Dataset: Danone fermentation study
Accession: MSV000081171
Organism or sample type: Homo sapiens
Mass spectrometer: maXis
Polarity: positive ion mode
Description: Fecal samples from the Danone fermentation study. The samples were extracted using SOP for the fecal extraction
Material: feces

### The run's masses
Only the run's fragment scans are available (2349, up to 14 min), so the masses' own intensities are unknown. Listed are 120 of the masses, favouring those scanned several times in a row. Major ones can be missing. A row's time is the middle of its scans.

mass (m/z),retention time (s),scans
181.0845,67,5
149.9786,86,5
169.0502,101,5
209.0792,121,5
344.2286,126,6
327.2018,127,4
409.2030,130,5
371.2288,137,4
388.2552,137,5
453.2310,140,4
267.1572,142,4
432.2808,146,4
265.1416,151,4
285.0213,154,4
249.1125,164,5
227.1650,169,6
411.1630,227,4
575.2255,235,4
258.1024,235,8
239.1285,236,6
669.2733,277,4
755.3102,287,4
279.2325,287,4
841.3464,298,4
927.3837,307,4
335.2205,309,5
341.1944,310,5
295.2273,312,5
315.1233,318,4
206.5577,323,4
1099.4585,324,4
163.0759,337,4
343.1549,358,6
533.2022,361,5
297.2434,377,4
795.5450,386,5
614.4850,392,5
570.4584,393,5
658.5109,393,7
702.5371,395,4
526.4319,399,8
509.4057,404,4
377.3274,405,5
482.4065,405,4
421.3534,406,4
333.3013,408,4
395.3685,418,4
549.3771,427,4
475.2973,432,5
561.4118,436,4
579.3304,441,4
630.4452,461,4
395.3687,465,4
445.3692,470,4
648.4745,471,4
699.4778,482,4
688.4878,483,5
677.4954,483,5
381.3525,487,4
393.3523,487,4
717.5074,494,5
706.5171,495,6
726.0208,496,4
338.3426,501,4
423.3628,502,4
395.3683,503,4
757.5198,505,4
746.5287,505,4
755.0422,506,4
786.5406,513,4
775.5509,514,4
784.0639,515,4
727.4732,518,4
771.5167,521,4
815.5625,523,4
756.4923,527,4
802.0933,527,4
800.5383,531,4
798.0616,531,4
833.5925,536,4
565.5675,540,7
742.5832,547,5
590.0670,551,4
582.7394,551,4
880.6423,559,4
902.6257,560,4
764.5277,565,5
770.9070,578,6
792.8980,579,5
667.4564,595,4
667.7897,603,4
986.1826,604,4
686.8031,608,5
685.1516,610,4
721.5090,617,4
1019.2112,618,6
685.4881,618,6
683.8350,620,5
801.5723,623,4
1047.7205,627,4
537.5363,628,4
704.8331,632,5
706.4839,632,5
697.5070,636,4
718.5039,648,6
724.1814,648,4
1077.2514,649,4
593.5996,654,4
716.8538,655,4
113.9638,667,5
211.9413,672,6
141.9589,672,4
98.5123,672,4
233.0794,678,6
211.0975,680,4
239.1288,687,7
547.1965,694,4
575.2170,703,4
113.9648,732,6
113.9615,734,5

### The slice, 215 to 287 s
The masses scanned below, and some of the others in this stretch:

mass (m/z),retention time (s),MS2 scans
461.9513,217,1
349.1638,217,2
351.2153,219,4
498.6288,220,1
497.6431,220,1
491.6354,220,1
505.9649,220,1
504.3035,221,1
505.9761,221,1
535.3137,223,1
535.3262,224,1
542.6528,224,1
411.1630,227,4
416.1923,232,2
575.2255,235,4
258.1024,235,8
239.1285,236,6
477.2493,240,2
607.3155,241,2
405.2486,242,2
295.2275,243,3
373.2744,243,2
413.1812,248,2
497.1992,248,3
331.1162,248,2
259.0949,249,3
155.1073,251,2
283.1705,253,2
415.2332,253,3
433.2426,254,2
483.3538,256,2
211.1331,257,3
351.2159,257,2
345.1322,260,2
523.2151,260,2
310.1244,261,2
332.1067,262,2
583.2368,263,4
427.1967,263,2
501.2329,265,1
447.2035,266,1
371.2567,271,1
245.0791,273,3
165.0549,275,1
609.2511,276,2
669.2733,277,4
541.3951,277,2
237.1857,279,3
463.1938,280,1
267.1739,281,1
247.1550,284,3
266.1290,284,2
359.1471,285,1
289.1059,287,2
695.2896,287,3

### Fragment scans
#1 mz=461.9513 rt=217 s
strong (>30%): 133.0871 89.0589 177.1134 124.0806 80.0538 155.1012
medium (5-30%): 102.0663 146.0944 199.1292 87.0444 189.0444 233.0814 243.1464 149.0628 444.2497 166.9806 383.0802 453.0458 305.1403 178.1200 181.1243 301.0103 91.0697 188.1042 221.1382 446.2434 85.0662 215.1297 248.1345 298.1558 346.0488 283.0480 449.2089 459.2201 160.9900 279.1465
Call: Fragments with one fitting formula: 89.0589 C4H9O2+, 87.0444 C4H7O2+.

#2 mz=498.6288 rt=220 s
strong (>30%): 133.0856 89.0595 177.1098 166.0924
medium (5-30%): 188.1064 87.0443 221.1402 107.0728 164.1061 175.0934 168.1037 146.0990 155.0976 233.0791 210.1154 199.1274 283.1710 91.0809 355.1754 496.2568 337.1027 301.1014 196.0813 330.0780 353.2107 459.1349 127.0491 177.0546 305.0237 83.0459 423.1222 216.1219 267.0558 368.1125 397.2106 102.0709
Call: Fragments with one fitting formula: 127.0491 C5H7N2O2+, 89.0595 C4H9O2+, 87.0443 C4H7O2+.

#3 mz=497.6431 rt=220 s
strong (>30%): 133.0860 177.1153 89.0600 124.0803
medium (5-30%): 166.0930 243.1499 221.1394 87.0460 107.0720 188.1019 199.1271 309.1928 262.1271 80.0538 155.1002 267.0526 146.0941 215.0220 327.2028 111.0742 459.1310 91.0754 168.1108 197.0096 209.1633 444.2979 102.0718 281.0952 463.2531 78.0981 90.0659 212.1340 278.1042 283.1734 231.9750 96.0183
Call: Fragments with one fitting formula: 133.0860 C6H13O3+, 96.0183 C3H2N3O+, 91.0754 C4H11O2+, 89.0600 C4H9O2+.

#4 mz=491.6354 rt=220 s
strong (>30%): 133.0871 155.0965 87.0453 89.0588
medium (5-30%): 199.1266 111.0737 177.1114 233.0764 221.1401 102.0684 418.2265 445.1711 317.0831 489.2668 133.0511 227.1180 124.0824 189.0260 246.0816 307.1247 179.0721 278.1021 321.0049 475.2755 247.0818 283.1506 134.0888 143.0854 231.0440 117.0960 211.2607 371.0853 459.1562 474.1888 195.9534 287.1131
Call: Fragments with one fitting formula: 143.0854 C11H11+, 89.0588 C4H9O2+.

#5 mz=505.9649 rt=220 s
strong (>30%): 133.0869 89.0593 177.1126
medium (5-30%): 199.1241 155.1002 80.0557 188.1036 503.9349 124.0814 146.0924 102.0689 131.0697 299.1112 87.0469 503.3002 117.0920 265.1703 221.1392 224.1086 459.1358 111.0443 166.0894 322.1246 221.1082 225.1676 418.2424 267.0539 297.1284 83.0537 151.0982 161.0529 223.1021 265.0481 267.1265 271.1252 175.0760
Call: Fragments with one fitting formula: 111.0443 C6H7O2+, 89.0593 C4H9O2+.

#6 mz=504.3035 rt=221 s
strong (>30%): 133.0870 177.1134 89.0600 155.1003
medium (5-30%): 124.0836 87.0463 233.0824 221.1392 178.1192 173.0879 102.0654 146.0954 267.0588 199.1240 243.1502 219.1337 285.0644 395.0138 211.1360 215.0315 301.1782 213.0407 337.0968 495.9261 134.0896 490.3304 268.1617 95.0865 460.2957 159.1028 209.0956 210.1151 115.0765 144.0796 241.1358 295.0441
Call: Fragments with one fitting formula: 146.0954 C10H12N+, 102.0654 C3H8N3O+, 89.0600 C4H9O2+.

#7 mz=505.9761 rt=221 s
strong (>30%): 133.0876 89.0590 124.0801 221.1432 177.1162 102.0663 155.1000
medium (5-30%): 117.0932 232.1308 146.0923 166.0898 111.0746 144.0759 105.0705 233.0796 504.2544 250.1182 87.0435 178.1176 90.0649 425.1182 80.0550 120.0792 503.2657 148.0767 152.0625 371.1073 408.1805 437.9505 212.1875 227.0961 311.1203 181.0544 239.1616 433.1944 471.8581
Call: Fragments with one fitting formula: 144.0759 C5H10N3O2+, 105.0705 C8H9+, 89.0590 C4H9O2+, 87.0435 C4H7O2+.

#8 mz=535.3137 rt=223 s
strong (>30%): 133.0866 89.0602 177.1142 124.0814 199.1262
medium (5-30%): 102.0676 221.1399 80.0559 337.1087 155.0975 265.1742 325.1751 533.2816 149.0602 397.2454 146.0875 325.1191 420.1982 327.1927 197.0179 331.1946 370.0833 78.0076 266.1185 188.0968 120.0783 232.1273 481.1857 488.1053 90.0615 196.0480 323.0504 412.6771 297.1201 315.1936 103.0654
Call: Fragments with one fitting formula: 133.0866 C6H13O3+, 89.0602 C4H9O2+.

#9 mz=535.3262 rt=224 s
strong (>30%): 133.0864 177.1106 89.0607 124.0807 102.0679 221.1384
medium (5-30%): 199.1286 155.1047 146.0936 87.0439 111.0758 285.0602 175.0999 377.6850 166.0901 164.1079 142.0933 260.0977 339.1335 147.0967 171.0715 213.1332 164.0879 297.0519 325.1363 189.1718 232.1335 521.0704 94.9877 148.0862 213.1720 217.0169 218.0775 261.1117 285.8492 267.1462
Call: Fragments with one fitting formula: 148.0862 C8H10N3+, 133.0864 C6H13O3+, 87.0439 C4H7O2+.

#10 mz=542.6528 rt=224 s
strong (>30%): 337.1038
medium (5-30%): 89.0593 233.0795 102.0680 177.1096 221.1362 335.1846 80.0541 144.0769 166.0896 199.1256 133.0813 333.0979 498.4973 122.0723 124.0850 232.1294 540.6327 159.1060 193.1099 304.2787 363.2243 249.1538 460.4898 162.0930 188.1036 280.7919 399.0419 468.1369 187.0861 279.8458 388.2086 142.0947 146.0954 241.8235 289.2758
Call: Fragments with one fitting formula: 146.0954 C10H12N+, 89.0593 C4H9O2+.

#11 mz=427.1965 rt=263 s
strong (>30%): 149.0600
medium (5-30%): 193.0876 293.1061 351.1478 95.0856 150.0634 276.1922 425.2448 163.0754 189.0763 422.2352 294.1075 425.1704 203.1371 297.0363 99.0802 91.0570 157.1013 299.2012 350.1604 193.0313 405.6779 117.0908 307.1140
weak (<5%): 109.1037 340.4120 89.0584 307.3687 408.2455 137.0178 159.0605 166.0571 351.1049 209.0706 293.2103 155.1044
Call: Fragments with one fitting formula: 157.1013 C12H13+, 95.0856 C7H11+.

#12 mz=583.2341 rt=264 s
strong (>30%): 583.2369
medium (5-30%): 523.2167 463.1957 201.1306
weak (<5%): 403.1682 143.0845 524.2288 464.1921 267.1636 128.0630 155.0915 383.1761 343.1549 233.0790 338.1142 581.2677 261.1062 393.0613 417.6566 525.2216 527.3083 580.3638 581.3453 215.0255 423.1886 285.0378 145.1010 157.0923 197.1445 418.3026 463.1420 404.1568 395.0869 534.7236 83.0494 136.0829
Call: The ion is C26H40NaO13+. This scan alone may not settle the call.

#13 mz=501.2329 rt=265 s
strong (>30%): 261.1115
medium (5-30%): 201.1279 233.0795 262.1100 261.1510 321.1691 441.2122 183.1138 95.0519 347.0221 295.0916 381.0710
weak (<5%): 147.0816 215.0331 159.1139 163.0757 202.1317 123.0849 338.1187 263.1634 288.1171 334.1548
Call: Tentative composition C24H37O11+.
Peak formulas, by exact mass: 163.0757 C10H11O2+; 201.1279 C14H17O+; 215.0331 C12H7O4+; 233.0795 C13H13O4+; 261.1115 C15H17O4+; 263.1634 C16H23O3+; 321.1691 C18H25O5+ (C6H12O6 lost); 441.2122 C22H33O9+ (C2H4O2 lost)
Chance of each structure for C24H36O11 [M+H]+: CC(=O)OCC12CC(OC(=O)CC(C)C)C(C)(O)C(O)C1OC1C(O)C(OC(C)=O)C2(C)C12CO2: 19%; other: 81%

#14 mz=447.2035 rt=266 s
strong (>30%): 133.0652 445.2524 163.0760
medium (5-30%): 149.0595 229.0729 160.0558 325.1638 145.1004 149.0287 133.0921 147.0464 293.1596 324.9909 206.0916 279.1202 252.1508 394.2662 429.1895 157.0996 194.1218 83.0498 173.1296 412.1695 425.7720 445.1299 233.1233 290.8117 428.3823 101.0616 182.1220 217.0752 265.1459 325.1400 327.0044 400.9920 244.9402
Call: Fragments with one fitting formula: 145.1004 C11H13+, 83.0498 C5H7O+.

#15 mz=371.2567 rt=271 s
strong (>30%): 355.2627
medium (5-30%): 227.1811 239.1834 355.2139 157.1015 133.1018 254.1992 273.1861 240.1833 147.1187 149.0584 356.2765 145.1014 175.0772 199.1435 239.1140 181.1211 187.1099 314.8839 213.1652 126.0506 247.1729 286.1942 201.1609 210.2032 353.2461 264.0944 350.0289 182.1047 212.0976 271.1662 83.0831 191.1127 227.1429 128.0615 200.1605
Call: Tentative composition C24H35O3+.

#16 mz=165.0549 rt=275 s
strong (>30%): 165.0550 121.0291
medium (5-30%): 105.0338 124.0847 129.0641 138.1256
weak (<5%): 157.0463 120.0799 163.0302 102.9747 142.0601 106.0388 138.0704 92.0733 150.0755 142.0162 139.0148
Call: The ion is C9H9O3+. This scan alone may not settle the call.
Peak formulas, by exact mass: 105.0338 C7H5O+ (C2H4O2 lost); 121.0291 C7H5O2+ (C2H4O lost); 165.0550 C9H9O3+ precursor

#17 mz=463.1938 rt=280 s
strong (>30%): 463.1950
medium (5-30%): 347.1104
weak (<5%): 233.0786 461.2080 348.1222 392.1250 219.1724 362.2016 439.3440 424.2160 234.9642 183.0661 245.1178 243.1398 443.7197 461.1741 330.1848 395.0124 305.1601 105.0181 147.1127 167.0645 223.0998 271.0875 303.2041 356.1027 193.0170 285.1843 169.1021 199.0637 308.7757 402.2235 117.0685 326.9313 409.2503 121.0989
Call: Fragments with one fitting formula: 147.1127 C6H15N2O2+, 105.0181 C3H5O4+.

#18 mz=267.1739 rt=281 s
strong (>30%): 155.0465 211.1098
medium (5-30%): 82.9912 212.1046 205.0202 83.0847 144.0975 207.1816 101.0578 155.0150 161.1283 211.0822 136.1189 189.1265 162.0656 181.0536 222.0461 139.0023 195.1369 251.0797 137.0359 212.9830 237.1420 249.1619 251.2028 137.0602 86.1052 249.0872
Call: Fragments with one fitting formula: 83.0847 C6H11+.

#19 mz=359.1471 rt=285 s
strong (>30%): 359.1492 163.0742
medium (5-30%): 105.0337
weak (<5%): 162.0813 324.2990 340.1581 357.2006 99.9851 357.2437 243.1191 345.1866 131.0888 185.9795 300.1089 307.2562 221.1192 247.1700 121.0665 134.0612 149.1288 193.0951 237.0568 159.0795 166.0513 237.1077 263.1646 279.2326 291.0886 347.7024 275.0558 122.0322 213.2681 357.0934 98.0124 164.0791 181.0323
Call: Ion C20H23O6+, likely [M+H]+ of C20H22O6; structure open. This scan alone may not settle the call.
Peak formulas, by exact mass: 105.0337 C7H5O+; 159.0795 C11H11O+; 163.0742 C10H11O2+ (C10H12O4 lost); 275.0558 C14H11O6+ (C6H12 lost); 359.1492 C20H23O6+ precursor

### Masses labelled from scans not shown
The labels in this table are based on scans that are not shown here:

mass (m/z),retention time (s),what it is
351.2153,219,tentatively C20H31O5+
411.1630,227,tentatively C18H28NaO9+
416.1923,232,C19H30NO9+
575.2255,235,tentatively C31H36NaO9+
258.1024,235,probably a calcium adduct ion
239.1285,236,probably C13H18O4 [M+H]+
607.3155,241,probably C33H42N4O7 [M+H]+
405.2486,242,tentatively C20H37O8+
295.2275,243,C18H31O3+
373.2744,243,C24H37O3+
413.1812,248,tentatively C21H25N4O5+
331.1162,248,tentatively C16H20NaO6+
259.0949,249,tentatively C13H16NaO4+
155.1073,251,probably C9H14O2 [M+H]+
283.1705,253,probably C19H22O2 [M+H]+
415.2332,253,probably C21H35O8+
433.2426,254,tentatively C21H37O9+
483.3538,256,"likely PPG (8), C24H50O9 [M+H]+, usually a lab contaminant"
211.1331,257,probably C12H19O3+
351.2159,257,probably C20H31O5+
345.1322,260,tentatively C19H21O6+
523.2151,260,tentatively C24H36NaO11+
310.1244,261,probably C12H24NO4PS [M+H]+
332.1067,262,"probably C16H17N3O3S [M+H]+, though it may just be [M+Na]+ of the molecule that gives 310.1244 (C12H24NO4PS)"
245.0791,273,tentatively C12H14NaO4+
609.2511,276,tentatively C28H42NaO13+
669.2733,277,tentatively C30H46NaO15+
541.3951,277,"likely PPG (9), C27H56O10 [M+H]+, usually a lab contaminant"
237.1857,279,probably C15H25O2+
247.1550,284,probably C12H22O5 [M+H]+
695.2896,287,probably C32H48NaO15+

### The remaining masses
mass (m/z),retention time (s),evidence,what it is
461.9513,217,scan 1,unassigned
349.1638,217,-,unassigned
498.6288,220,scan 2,unassigned
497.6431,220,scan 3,unassigned
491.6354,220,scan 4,unassigned
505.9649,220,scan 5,unassigned
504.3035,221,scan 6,unassigned
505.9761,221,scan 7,unassigned
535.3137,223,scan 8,unassigned
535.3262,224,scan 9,unassigned
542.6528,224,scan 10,unassigned
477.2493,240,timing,probably [2M+H]+ of the molecule that gives 239.1285 (C13H18O4)
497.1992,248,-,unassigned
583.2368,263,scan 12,probably C26H40NaO13+
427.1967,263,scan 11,unassigned
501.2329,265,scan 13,tentatively C24H37O11+
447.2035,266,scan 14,unassigned
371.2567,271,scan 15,tentatively C24H35O3+
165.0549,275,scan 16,probably C9H9O3+
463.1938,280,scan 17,unassigned
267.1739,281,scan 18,unassigned
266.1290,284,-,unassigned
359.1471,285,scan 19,probably C20H22O6 [M+H]+
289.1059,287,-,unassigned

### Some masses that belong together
- At 236 s, 2 masses probably come from one molecule, C13H18O4: 239.1285 [M+H]+ and 477.2493 [2M+H]+.